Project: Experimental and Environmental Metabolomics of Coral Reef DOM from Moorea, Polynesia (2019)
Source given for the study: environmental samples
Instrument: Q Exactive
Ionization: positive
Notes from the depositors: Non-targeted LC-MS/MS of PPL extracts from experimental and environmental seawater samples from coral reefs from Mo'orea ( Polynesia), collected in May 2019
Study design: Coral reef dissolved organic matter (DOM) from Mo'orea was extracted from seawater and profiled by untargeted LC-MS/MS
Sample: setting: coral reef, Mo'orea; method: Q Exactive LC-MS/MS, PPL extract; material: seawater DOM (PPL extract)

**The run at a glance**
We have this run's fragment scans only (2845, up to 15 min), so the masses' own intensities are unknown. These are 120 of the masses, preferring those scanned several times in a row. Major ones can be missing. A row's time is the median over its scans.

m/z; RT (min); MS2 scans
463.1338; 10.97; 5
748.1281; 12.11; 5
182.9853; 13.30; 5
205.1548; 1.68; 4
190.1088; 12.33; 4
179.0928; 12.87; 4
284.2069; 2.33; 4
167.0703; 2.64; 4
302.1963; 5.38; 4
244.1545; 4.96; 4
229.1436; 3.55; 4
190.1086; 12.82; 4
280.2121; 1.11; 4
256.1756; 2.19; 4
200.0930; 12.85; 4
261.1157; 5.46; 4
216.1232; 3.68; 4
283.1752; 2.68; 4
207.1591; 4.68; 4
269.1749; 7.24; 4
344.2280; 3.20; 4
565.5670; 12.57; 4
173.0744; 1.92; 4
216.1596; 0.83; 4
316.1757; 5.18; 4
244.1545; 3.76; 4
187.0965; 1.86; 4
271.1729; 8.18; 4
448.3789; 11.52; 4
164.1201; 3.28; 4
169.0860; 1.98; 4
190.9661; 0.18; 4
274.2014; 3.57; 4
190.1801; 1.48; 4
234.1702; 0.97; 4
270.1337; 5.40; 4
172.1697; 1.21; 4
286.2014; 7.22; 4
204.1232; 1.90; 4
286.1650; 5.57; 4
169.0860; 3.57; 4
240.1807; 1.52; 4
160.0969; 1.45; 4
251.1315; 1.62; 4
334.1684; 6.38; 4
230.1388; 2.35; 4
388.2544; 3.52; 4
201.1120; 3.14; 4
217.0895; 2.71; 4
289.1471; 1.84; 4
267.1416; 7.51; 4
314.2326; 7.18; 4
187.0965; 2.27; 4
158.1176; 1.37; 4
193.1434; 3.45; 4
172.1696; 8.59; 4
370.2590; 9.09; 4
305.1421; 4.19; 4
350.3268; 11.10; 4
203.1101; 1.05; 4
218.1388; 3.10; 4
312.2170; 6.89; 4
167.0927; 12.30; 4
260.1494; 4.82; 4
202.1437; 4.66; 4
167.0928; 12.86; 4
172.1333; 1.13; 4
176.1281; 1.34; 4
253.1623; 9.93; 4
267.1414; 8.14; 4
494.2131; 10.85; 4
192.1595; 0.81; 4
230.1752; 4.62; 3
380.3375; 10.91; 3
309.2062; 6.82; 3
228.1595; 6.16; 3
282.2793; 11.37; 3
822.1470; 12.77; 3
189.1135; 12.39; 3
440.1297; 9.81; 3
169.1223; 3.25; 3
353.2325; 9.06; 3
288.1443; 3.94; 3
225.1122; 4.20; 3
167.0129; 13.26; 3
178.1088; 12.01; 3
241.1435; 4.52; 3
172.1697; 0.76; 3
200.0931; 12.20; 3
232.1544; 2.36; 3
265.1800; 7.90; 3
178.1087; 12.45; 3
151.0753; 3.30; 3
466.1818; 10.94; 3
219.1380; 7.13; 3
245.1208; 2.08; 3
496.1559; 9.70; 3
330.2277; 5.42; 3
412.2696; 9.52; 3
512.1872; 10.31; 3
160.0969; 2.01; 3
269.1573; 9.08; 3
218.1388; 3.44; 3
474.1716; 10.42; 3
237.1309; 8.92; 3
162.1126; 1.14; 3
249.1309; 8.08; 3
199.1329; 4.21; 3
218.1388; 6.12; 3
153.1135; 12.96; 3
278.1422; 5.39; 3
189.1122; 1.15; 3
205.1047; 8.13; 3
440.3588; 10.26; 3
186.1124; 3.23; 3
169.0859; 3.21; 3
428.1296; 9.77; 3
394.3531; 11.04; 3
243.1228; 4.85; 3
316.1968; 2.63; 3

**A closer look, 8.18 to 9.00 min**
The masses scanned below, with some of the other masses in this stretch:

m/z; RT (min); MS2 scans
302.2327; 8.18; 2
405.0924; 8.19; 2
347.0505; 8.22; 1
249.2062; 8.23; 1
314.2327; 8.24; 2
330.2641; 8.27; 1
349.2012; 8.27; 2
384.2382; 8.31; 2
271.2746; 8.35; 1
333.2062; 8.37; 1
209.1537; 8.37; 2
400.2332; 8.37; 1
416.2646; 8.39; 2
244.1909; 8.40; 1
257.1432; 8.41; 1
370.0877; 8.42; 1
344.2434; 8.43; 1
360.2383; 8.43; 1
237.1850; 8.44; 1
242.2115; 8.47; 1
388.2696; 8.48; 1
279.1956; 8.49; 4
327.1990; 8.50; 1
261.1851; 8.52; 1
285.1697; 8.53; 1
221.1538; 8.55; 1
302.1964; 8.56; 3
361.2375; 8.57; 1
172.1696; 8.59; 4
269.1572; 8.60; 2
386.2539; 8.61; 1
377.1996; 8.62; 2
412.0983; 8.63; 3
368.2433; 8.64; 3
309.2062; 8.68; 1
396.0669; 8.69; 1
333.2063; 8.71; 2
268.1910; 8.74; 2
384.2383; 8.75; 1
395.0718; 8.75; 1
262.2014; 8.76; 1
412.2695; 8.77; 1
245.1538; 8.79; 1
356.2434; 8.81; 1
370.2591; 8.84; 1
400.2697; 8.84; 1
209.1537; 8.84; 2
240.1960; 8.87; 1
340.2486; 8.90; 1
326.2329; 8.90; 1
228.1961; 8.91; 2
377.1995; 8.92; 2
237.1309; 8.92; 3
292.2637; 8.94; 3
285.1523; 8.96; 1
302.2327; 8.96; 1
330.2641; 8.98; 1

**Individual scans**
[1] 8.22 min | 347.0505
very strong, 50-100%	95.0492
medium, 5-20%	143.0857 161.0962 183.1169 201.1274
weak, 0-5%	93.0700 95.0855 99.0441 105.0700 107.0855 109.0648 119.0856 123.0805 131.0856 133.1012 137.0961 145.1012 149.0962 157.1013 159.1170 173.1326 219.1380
Tentative formulas, best first: C15H16BrN4O+ 0.34. Fragments with one fitting formula: 143.0857 C11H11+, 95.0492 C6H7O+.

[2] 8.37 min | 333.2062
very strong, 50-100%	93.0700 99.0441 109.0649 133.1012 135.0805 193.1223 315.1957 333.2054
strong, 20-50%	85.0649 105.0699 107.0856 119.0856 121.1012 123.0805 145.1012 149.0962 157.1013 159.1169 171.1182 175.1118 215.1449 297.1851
The ion is C20H29O4+. Estimated probability 0.99.
Fragment ions:
  333.2054 C20H29O4+ precursor
  315.1957 C20H27O3+ (loss of H2O)
  297.1851 C20H25O2+ (loss of 2 H2O)
  193.1223 C12H17O2+ (loss of C8H12O2)
  175.1118 C12H15O+ (loss of C8H14O3)
  159.1169 C12H15+ (loss of C8H14O4)
  157.1013 C12H13+ (loss of C8H16O4)
  119.0856 C9H11+
  109.0649 C7H9O+
  107.0856 C8H11+
  105.0699 C8H9+
  99.0441 C5H7O2+
  93.0700 C7H9+
  85.0649 C5H9O+

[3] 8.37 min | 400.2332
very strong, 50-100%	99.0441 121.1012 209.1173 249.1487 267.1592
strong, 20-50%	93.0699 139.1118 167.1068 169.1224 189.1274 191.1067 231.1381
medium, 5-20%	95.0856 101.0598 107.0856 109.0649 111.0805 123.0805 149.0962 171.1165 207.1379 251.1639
C20H34NO7+; most likely C20H30O7 as [M+NH4]+. No structure assigned. Estimated probability 0.97.
Fragment ions:
  267.1592 C15H23O4+ (loss of C5H11NO3)
  251.1639 C15H23O3+ (loss of C5H11NO4)
  249.1487 C15H21O3+ (loss of C5H13NO4)
  209.1173 C12H17O3+ (loss of C8H17NO4)
  207.1379 C13H19O2+ (loss of C7H15NO5)
  191.1067 C12H15O2+
  189.1274 C13H17O+
  171.1165 C13H15+
  169.1224 C10H17O2+
  167.1068 C10H15O2+
  139.1118 C9H15O+
  111.0805 C7H11O+
  109.0649 C7H9O+
  107.0856 C8H11+
  101.0598 C5H9O2+
  99.0441 C5H7O2+
  95.0856 C7H11+
  93.0699 C7H9+

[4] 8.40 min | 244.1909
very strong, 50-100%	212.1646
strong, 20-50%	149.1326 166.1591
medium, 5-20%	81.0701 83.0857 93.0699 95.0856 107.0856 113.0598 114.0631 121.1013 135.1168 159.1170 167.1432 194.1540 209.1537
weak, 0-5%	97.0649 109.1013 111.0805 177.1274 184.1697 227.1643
C13H26NO3+; most likely C13H25NO3 as [M+H]+. No structure assigned. Estimated probability 0.98.
Fragment ions:
  227.1643 C13H23O3+ (loss of NH3)
  212.1646 C12H22NO2+ (loss of CH4O)
  209.1537 C13H21O2+ (loss of H2O + NH3)
  194.1540 C12H20NO+
  184.1697 C11H22NO+ (loss of C2H4O2)
  177.1274 C12H17O+
  167.1432 C11H19O+ (loss of C2H7NO2)
  166.1591 C11H20N+ (loss of C2H6O3)
  159.1170 C12H15+
  149.1326 C11H17+
  135.1168 C10H15+
  113.0598 C6H9O2+ (loss of C7H17NO)
  109.1013 C8H13+ (loss of C5H13NO3)
  107.0856 C8H11+
  97.0649 C6H9O+ (loss of C7H17NO2)
  95.0856 C7H11+ (loss of C6H15NO3)
  93.0699 C7H9+
  83.0857 C6H11+ (loss of C7H15NO3)
  81.0701 C6H9+ (loss of C7H17NO3)

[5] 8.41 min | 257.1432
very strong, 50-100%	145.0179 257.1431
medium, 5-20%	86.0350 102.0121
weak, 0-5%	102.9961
C11H21N4OS+; most likely C11H20N4OS as [M+H]+. No structure assigned. Estimated probability 0.95.
Structure candidates for C11H20N4OS [M+H]+, most likely first:
  CCCCCCCCSc1nc(N)[nH]c(=O)n1 (in silico): 0.10
  CCCCCCCCOc1nc(=S)nc(N)[nH]1 (in silico): 0.04
  other: 0.86

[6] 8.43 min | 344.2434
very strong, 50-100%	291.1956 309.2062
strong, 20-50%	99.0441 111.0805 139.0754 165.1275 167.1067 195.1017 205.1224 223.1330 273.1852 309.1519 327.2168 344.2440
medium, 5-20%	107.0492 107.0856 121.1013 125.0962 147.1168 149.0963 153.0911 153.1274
C18H34NO5+; most likely C18H30O5 as [M+NH4]+. No structure assigned. Estimated probability 0.99.
Fragment ions:
  344.2440 C18H34NO5+ precursor
  327.2168 C18H31O5+ (loss of NH3)
  309.2062 C18H29O4+ (loss of H2O + NH3)
  291.1956 C18H27O3+ (loss of 2 H2O + NH3)
  273.1852 C18H25O2+
  167.1067 C10H15O2+ (loss of C8H19NO3)
  165.1275 C11H17O+ (loss of C7H17NO4)
  153.1274 C10H17O+ (loss of C8H17NO4)
  153.0911 C9H13O2+ (loss of C9H21NO3)
  147.1168 C11H15+
  139.0754 C8H11O2+
  125.0962 C8H13O+
  111.0805 C7H11O+
  107.0856 C8H11+
  107.0492 C7H7O+
  99.0441 C5H7O2+

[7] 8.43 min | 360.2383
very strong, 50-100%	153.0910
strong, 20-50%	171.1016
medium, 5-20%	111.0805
Tentative composition C18H34NO6+. Estimated probability 0.86.
Fragment ions:
  171.1016 C9H15O3+ (loss of C9H19NO3)
  153.0910 C9H13O2+
  111.0805 C7H11O+

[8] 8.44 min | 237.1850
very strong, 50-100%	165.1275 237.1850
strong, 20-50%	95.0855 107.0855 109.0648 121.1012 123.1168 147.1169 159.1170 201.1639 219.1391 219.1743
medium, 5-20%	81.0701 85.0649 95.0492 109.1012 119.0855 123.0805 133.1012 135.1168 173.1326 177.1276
The ion is C15H25O2+. Estimated probability 1.00.
Fragment ions:
  237.1850 C15H25O2+ precursor
  219.1743 C15H23O+ (loss of H2O)
  201.1639 C15H21+ (loss of 2 H2O)
  177.1276 C12H17O+ (loss of C3H8O)
  173.1326 C13H17+
  165.1275 C11H17O+ (loss of C4H8O)
  159.1170 C12H15+
  147.1169 C11H15+ (loss of C4H10O2)
  135.1168 C10H15+ (loss of C5H10O2)
  123.1168 C9H15+ (loss of C6H10O2)
  119.0855 C9H11+ (loss of C6H14O2)
  109.1012 C8H13+ (loss of C7H12O2)
  109.0648 C7H9O+ (loss of C8H16O)
  107.0855 C8H11+ (loss of C7H14O2)
  95.0855 C7H11+ (loss of C8H14O2)
  95.0492 C6H7O+ (loss of C9H18O)
  85.0649 C5H9O+ (loss of C10H16O)
  81.0701 C6H9+ (loss of C9H16O2)

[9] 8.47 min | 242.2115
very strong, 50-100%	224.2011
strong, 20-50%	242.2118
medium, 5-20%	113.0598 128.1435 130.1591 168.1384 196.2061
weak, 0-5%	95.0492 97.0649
C14H28NO2+; most likely C14H27NO2 as [M+H]+. No structure assigned. Estimated probability 0.99.
Fragment ions:
  242.2118 C14H28NO2+ precursor
  224.2011 C14H26NO+ (loss of H2O)
  196.2061 C13H26N+ (loss of CH2O2)
  168.1384 C10H18NO+ (loss of C4H10O)
  130.1591 C8H20N+ (loss of C6H8O2)
  128.1435 C8H18N+ (loss of C6H10O2)
  113.0598 C6H9O2+ (loss of C8H19N)
  95.0492 C6H7O+

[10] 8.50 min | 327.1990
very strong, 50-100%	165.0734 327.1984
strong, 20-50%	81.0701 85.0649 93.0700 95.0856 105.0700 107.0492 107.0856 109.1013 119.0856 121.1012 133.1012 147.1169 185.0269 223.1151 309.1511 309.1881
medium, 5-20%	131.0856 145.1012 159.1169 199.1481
Tentative composition C18H31O3S+. Estimated probability 0.85.
Fragment ions:
  327.1984 C18H31O3S+ precursor
  309.1881 C18H29O2S+ (loss of H2O)
  223.1151 C13H19OS+ (loss of C5H12O2)
  199.1481 C15H19+
  185.0269 C8H9O3S+ (loss of C10H22)
  165.0734 C10H13S+ (loss of C8H18O3)
  159.1169 C12H15+
  147.1169 C11H15+ (loss of C7H16O3S)
  131.0856 C10H11+
  119.0856 C9H11+
  109.1013 C8H13+
  107.0856 C8H11+
  107.0492 C7H7O+
  105.0700 C8H9+
  95.0856 C7H11+
  93.0700 C7H9+
  85.0649 C5H9O+
  81.0701 C6H9+

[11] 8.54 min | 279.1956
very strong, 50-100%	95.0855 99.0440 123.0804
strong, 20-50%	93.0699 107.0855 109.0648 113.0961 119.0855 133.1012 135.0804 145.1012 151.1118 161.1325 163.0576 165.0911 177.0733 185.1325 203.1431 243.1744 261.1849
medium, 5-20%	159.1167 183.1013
The ion is C17H27O3+. Estimated probability 1.00.
Fragment ions:
  261.1849 C17H25O2+ (loss of H2O)
  243.1744 C17H23O+ (loss of 2 H2O)
  203.1431 C14H19O+ (loss of C3H8O2)
  185.1325 C14H17+
  183.1013 C10H15O3+ (loss of C7H12)
  165.0911 C10H13O2+ (loss of C7H14O)
  161.1325 C12H17+ (loss of C5H10O3)
  159.1167 C12H15+ (loss of C5H12O3)
  151.1118 C10H15O+ (loss of C7H12O2)
  119.0855 C9H11+ (loss of C8H16O3)
  113.0961 C7H13O+ (loss of C10H14O2)
  109.0648 C7H9O+ (loss of C10H18O2)
  107.0855 C8H11+ (loss of C9H16O3)
  99.0440 C5H7O2+ (loss of C12H20O)
  95.0855 C7H11+ (loss of C10H16O3)
  93.0699 C7H9+ (loss of C10H18O3)

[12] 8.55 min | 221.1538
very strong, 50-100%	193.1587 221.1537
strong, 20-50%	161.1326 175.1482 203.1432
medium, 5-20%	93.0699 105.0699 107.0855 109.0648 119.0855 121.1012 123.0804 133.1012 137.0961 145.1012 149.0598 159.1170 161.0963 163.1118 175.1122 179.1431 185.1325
The ion is C14H21O2+. Estimated probability 1.00.
Fragment ions:
  221.1537 C14H21O2+ precursor
  203.1432 C14H19O+ (loss of H2O)
  193.1587 C13H21O+ (loss of CO)
  185.1325 C14H17+ (loss of 2 H2O)
  179.1431 C12H19O+ (loss of C2H2O)
  175.1482 C13H19+ (loss of CH2O2)
  175.1122 C12H15O+ (loss of C2H6O)
  163.1118 C11H15O+ (loss of C3H6O)
  161.1326 C12H17+ (loss of C2H4O2)
  161.0963 C11H13O+ (loss of C3H8O)
  159.1170 C12H15+ (loss of C2H6O2)
  149.0598 C9H9O2+ (loss of C5H12)
  137.0961 C9H13O+ (loss of C5H8O)
  119.0855 C9H11+ (loss of C5H10O2)
  109.0648 C7H9O+ (loss of C7H12O)
  107.0855 C8H11+ (loss of C6H10O2)
  105.0699 C8H9+ (loss of C6H12O2)
  93.0699 C7H9+ (loss of C7H12O2)

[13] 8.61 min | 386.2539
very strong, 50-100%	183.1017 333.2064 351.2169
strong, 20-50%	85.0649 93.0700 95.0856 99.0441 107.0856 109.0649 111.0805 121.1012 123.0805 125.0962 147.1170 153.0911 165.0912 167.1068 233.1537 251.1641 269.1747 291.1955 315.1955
C20H36NO6+; most likely C20H32O6 as [M+NH4]+. No structure assigned. Estimated probability 0.97.
Fragment ions:
  351.2169 C20H31O5+ (loss of H2O + NH3)
  333.2064 C20H29O4+ (loss of 2 H2O + NH3)
  315.1955 C20H27O3+
  291.1955 C18H27O3+
  269.1747 C15H25O4+ (loss of C5H11NO2)
  251.1641 C15H23O3+ (loss of C5H13NO3)
  183.1017 C10H15O3+
  167.1068 C10H15O2+
  165.0912 C10H13O2+
  153.0911 C9H13O2+
  147.1170 C11H15+
  125.0962 C8H13O+
  111.0805 C7H11O+
  109.0649 C7H9O+
  107.0856 C8H11+
  99.0441 C5H7O2+
  95.0856 C7H11+
  93.0700 C7H9+
  85.0649 C5H9O+

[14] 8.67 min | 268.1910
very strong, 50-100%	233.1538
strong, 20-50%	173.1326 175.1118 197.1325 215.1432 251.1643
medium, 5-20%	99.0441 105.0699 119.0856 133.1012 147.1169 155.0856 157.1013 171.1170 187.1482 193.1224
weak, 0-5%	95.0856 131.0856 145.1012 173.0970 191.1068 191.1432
C15H26NO3+; most likely C15H22O3 as [M+NH4]+. No structure assigned. Estimated probability 0.99.
Fragment ions:
  251.1643 C15H23O3+ (loss of NH3)
  233.1538 C15H21O2+ (loss of H2O + NH3)
  215.1432 C15H19O+ (loss of 2 H2O + NH3)
  197.1325 C15H17+
  193.1224 C12H17O2+ (loss of C3H9NO)
  191.1432 C13H19O+ (loss of C2H7NO2)
  187.1482 C14H19+
  175.1118 C12H15O+
  173.1326 C13H17+
  171.1170 C13H15+
  157.1013 C12H13+
  155.0856 C12H11+
  147.1169 C11H15+ (loss of C4H11NO3)
  131.0856 C10H11+
  119.0856 C9H11+ (loss of C6H15NO3)
  105.0699 C8H9+ (loss of C7H17NO3)
  99.0441 C5H7O2+ (loss of C10H19NO)

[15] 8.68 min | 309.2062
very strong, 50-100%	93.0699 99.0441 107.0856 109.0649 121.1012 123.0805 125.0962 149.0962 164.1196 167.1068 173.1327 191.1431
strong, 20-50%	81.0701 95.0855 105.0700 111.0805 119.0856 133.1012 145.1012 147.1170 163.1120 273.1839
The ion is C18H29O4+. Estimated probability 0.99.
Fragment ions:
  191.1431 C13H19O+ (loss of C5H10O3)
  173.1327 C13H17+ (loss of C5H12O4)
  167.1068 C10H15O2+ (loss of C8H14O2)
  164.1196 C11H16O+•
  163.1120 C11H15O+ (loss of C7H14O3)
  147.1170 C11H15+ (loss of C7H14O4)
  125.0962 C8H13O+ (loss of C10H16O3)
  119.0856 C9H11+ (loss of C9H18O4)
  111.0805 C7H11O+ (loss of C11H18O3)
  109.0649 C7H9O+
  107.0856 C8H11+
  105.0700 C8H9+
  99.0441 C5H7O2+
  95.0855 C7H11+
  93.0699 C7H9+
  81.0701 C6H9+

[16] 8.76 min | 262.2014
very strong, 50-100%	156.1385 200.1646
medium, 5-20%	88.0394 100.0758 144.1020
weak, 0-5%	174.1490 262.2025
The ion is C13H28NO4+. Estimated probability 0.99.
Fragment ions:
  262.2025 C13H28NO4+ precursor
  200.1646 C11H22NO2+ (loss of C2H6O2)
  156.1385 C9H18NO+ (loss of C4H10O3)
  144.1020 C7H14NO2+ (loss of C6H14O2)
  100.0758 C5H10NO+ (loss of C8H18O3)
  88.0394 C3H6NO2+ (loss of C10H22O2)

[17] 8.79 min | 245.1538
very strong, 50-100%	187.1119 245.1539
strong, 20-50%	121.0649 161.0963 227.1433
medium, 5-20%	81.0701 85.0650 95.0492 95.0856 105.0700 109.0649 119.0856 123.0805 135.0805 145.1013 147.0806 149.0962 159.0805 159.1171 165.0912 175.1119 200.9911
The ion is C16H21O2+. Estimated probability 1.00.
Fragment ions:
  245.1539 C16H21O2+ precursor
  227.1433 C16H19O+ (loss of H2O)
  187.1119 C13H15O+ (loss of C3H6O)
  175.1119 C12H15O+ (loss of C4H6O)
  165.0912 C10H13O2+ (loss of C6H8)
  161.0963 C11H13O+ (loss of C5H8O)
  159.1171 C12H15+ (loss of C4H6O2)
  159.0805 C11H11O+ (loss of C5H10O)
  147.0806 C10H11O+ (loss of C6H10O)
  121.0649 C8H9O+ (loss of C8H12O)
  119.0856 C9H11+ (loss of C7H10O2)
  109.0649 C7H9O+ (loss of C9H12O)
  105.0700 C8H9+ (loss of C8H12O2)
  95.0856 C7H11+ (loss of C9H10O2)
  95.0492 C6H7O+ (loss of C10H14O)
  85.0650 C5H9O+ (loss of C11H12O)
  81.0701 C6H9+ (loss of C10H12O2)

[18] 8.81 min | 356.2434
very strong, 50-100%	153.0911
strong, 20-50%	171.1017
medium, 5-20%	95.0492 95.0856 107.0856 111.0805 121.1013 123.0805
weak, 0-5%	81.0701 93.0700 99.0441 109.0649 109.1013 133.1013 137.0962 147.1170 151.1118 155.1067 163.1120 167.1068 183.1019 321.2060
The ion is C19H34NO5+. Estimated probability 1.00.
Fragment ions:
  171.1017 C9H15O3+ (loss of C10H19NO2)
  153.0911 C9H13O2+
  151.1118 C10H15O+
  147.1170 C11H15+
  111.0805 C7H11O+
  109.0649 C7H9O+
  107.0856 C8H11+
  99.0441 C5H7O2+
  95.0856 C7H11+
  95.0492 C6H7O+

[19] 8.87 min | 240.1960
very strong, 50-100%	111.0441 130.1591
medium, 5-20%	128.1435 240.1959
C14H26NO2+; most likely C14H25NO2 as [M+H]+. No structure assigned. Estimated probability 0.92.
Fragment ions:
  240.1959 C14H26NO2+ precursor
  130.1591 C8H20N+ (loss of C6H6O2)
  128.1435 C8H18N+ (loss of C6H8O2)
  111.0441 C6H7O2+ (loss of C8H19N)
Structure candidates for C14H25NO2 [M+H]+, most likely first:
  [5-[(octylamino)methyl]furan-2-yl]methanol, CCCCCCCCNCc1ccc(CO)o1: 0.45
  [5-[(dibutylamino)methyl]furan-2-yl]methanol, CCCCN(CCCC)Cc1ccc(CO)o1: 0.24
  [5-[[bis(2-methylpropyl)amino]methyl]furan-2-yl]methanol, CC(C)CN(Cc1ccc(CO)o1)CC(C)C: 0.04
  other: 0.27

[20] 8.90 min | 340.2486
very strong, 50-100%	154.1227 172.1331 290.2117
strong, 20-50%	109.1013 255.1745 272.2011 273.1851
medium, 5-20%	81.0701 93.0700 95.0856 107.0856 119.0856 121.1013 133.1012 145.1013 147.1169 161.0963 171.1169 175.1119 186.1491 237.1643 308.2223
The ion is C19H34NO4+. Estimated probability 0.98.
Fragment ions:
  308.2223 C18H30NO3+ (loss of CH4O)
  290.2117 C18H28NO2+
  273.1851 C18H25O2+
  272.2011 C18H26NO+
  255.1745 C18H23O+
  237.1643 C18H21+
  186.1491 C10H20NO2+ (loss of C9H14O2)
  175.1119 C12H15O+
  172.1331 C9H18NO2+ (loss of C10H16O2)
  171.1169 C13H15+
  161.0963 C11H13O+
  154.1227 C9H16NO+ (loss of C10H18O3)
  147.1169 C11H15+ (loss of C8H19NO4)
  119.0856 C9H11+
  109.1013 C8H13+
  107.0856 C8H11+
  95.0856 C7H11+
  93.0700 C7H9+
  81.0701 C6H9+

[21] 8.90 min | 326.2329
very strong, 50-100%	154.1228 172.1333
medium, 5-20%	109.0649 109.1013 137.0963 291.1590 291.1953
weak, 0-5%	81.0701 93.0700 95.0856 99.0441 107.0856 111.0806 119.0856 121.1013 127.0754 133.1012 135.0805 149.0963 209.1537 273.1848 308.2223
The ion is C18H32NO4+. Estimated probability 1.00.
Fragment ions:
  291.1953 C18H27O3+ (loss of H2O + NH3)
  273.1848 C18H25O2+ (loss of 2 H2O + NH3)
  172.1333 C9H18NO2+ (loss of C9H14O2)
  154.1228 C9H16NO+ (loss of C9H16O3)
  137.0963 C9H13O+ (loss of C9H19NO3)
  119.0856 C9H11+
  109.1013 C8H13+
  109.0649 C7H9O+
  107.0856 C8H11+
  99.0441 C5H7O2+
  95.0856 C7H11+

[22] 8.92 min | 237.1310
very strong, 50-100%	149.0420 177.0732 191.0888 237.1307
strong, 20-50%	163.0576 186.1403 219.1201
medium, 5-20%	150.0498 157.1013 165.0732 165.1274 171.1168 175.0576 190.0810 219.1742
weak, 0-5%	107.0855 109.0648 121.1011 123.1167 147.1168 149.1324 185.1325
The ion is C14H21OS+. Estimated probability 0.99.
Fragment ions:
  237.1307 C14H21OS+ precursor
  219.1201 C14H19S+ (loss of H2O)
  191.0888 C12H15S+ (loss of C2H6O)
  190.0810 C12H14S+•
  186.1403 C14H18+•
  177.0732 C11H13S+ (loss of C3H8O)
  175.0576 C11H11S+
  171.1168 C13H15+
  165.1274 C11H17O+ (loss of C3H4S)
  165.0732 C10H13S+ (loss of C4H8O)
  163.0576 C10H11S+ (loss of C4H10O)
  157.1013 C12H13+
  150.0498 C9H10S+•
  149.1324 C11H17+ (loss of C3H4OS)
  149.0420 C9H9S+ (loss of C5H12O)
  147.1168 C11H15+ (loss of C3H6OS)

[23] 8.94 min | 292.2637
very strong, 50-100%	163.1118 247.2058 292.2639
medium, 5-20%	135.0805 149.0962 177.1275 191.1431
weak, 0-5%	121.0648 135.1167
The ion is C19H34NO+. Estimated probability 1.00. Likely class: Benzene and substituted derivatives.
Fragment ions:
  292.2639 C19H34NO+ precursor
  247.2058 C17H27O+ (loss of C2H7N)
  191.1431 C13H19O+ (loss of C6H15N)
  177.1275 C12H17O+ (loss of C7H17N)
  163.1118 C11H15O+ (loss of C8H19N)

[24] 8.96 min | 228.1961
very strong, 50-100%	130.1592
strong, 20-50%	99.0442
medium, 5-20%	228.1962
C13H26NO2+; most likely C13H25NO2 as [M+H]+. No structure assigned. Estimated probability 0.90.
Fragment ions:
  228.1962 C13H26NO2+ precursor
  130.1592 C8H20N+ (loss of C5H6O2)
  99.0442 C5H7O2+ (loss of C8H19N)
Structure candidates for C13H25NO2 [M+H]+, most likely first:
  N-octyl-4-oxopentanamide, CCCCCCCCNC(=O)CCC(C)=O: 0.35
  other: 0.65

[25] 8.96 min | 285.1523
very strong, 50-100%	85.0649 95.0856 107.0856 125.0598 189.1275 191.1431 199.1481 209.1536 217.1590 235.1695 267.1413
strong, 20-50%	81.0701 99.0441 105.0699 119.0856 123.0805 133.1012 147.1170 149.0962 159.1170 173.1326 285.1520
Tentative composition C15H25O3S+. Estimated probability 0.81.
Fragment ions:
  285.1520 C15H25O3S+ precursor
  267.1413 C15H23O2S+ (loss of H2O)
  235.1695 C15H23O2+ (loss of H2OS)
  217.1590 C15H21O+
  209.1536 C13H21O2+ (loss of C2H4OS)
  199.1481 C15H19+
  191.1431 C13H19O+ (loss of C2H6O2S)
  189.1275 C13H17O+
  173.1326 C13H17+
  159.1170 C12H15+
  147.1170 C11H15+ (loss of C4H10O3S)
  125.0598 C7H9O2+ (loss of C8H16OS)
  119.0856 C9H11+ (loss of C6H14O3S)
  107.0856 C8H11+ (loss of C7H14O3S)
  105.0699 C8H9+ (loss of C7H16O3S)
  99.0441 C5H7O2+ (loss of C10H18OS)
  95.0856 C7H11+ (loss of C8H14O3S)
  85.0649 C5H9O+
  81.0701 C6H9+

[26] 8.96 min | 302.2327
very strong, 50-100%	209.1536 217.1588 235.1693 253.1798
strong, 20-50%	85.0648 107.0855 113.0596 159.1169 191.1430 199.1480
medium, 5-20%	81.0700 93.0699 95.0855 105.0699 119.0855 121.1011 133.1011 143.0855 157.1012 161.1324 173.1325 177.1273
The ion is C16H32NO4+. Estimated probability 0.99.
Fragment ions:
  253.1798 C15H25O3+
  235.1693 C15H23O2+
  217.1588 C15H21O+
  209.1536 C13H21O2+
  199.1480 C15H19+
  191.1430 C13H19O+
  173.1325 C13H17+
  161.1324 C12H17+
  159.1169 C12H15+
  157.1012 C12H13+
  143.0855 C11H11+
  119.0855 C9H11+
  113.0596 C6H9O2+ (loss of C10H23NO2)
  107.0855 C8H11+
  105.0699 C8H9+
  95.0855 C7H11+
  93.0699 C7H9+
  85.0648 C5H9O+
  81.0700 C6H9+

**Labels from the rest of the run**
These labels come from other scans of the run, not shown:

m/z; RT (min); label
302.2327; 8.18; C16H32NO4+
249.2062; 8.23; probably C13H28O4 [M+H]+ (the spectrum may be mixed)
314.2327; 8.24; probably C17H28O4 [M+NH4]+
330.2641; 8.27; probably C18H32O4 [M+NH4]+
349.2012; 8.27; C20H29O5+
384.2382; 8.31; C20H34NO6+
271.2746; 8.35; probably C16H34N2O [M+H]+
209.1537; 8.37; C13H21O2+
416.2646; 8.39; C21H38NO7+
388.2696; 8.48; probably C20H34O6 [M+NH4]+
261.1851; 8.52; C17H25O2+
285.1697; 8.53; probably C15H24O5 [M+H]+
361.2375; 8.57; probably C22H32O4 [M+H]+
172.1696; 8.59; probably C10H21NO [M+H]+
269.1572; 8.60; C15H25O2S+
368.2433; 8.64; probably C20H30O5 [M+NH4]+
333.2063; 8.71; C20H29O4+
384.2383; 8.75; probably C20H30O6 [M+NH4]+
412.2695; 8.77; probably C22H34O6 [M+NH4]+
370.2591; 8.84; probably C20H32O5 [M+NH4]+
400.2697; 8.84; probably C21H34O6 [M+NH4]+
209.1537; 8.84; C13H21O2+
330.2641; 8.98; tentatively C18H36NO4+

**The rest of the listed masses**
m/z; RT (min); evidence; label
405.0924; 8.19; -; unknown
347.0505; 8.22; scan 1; unknown
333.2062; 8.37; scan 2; C20H29O4+
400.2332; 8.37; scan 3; probably C20H30O7 [M+NH4]+
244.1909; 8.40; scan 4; probably C13H25NO3 [M+H]+
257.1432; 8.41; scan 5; probably C11H20N4OS [M+H]+
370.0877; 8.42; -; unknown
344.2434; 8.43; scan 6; probably C18H30O5 [M+NH4]+
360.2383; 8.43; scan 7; tentatively C18H34NO6+
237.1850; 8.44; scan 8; C15H25O2+
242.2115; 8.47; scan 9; probably C14H27NO2 [M+H]+
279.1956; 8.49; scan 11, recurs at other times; C17H27O3+ (perhaps background, or a peak's tail)
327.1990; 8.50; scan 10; tentatively C18H31O3S+
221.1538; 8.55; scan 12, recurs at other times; C14H21O2+ (perhaps background, or a peak's tail)
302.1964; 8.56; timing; probably [M+NH4]+ of the molecule that gives 285.1697 (C15H24O5)
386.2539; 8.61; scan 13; probably C20H32O6 [M+NH4]+
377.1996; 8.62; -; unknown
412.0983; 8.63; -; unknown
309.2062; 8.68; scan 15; C18H29O4+
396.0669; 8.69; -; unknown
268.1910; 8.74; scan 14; probably C15H22O3 [M+NH4]+
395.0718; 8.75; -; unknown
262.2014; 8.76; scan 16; C13H28NO4+
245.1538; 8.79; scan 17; C16H21O2+
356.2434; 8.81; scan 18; C19H34NO5+
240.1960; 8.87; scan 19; probably C14H25NO2 [M+H]+
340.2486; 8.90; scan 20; C19H34NO4+
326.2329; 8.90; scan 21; C18H32NO4+
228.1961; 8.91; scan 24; probably C13H25NO2 [M+H]+
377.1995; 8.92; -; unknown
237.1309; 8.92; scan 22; C14H21OS+
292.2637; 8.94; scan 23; C19H34NO+
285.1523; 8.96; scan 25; tentatively C15H25O3S+
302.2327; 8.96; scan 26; C16H32NO4+

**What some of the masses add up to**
- At 8.53 min, 2 masses probably come from one molecule, C15H24O5: 285.1697 [M+H]+ and 302.1964 [M+NH4]+.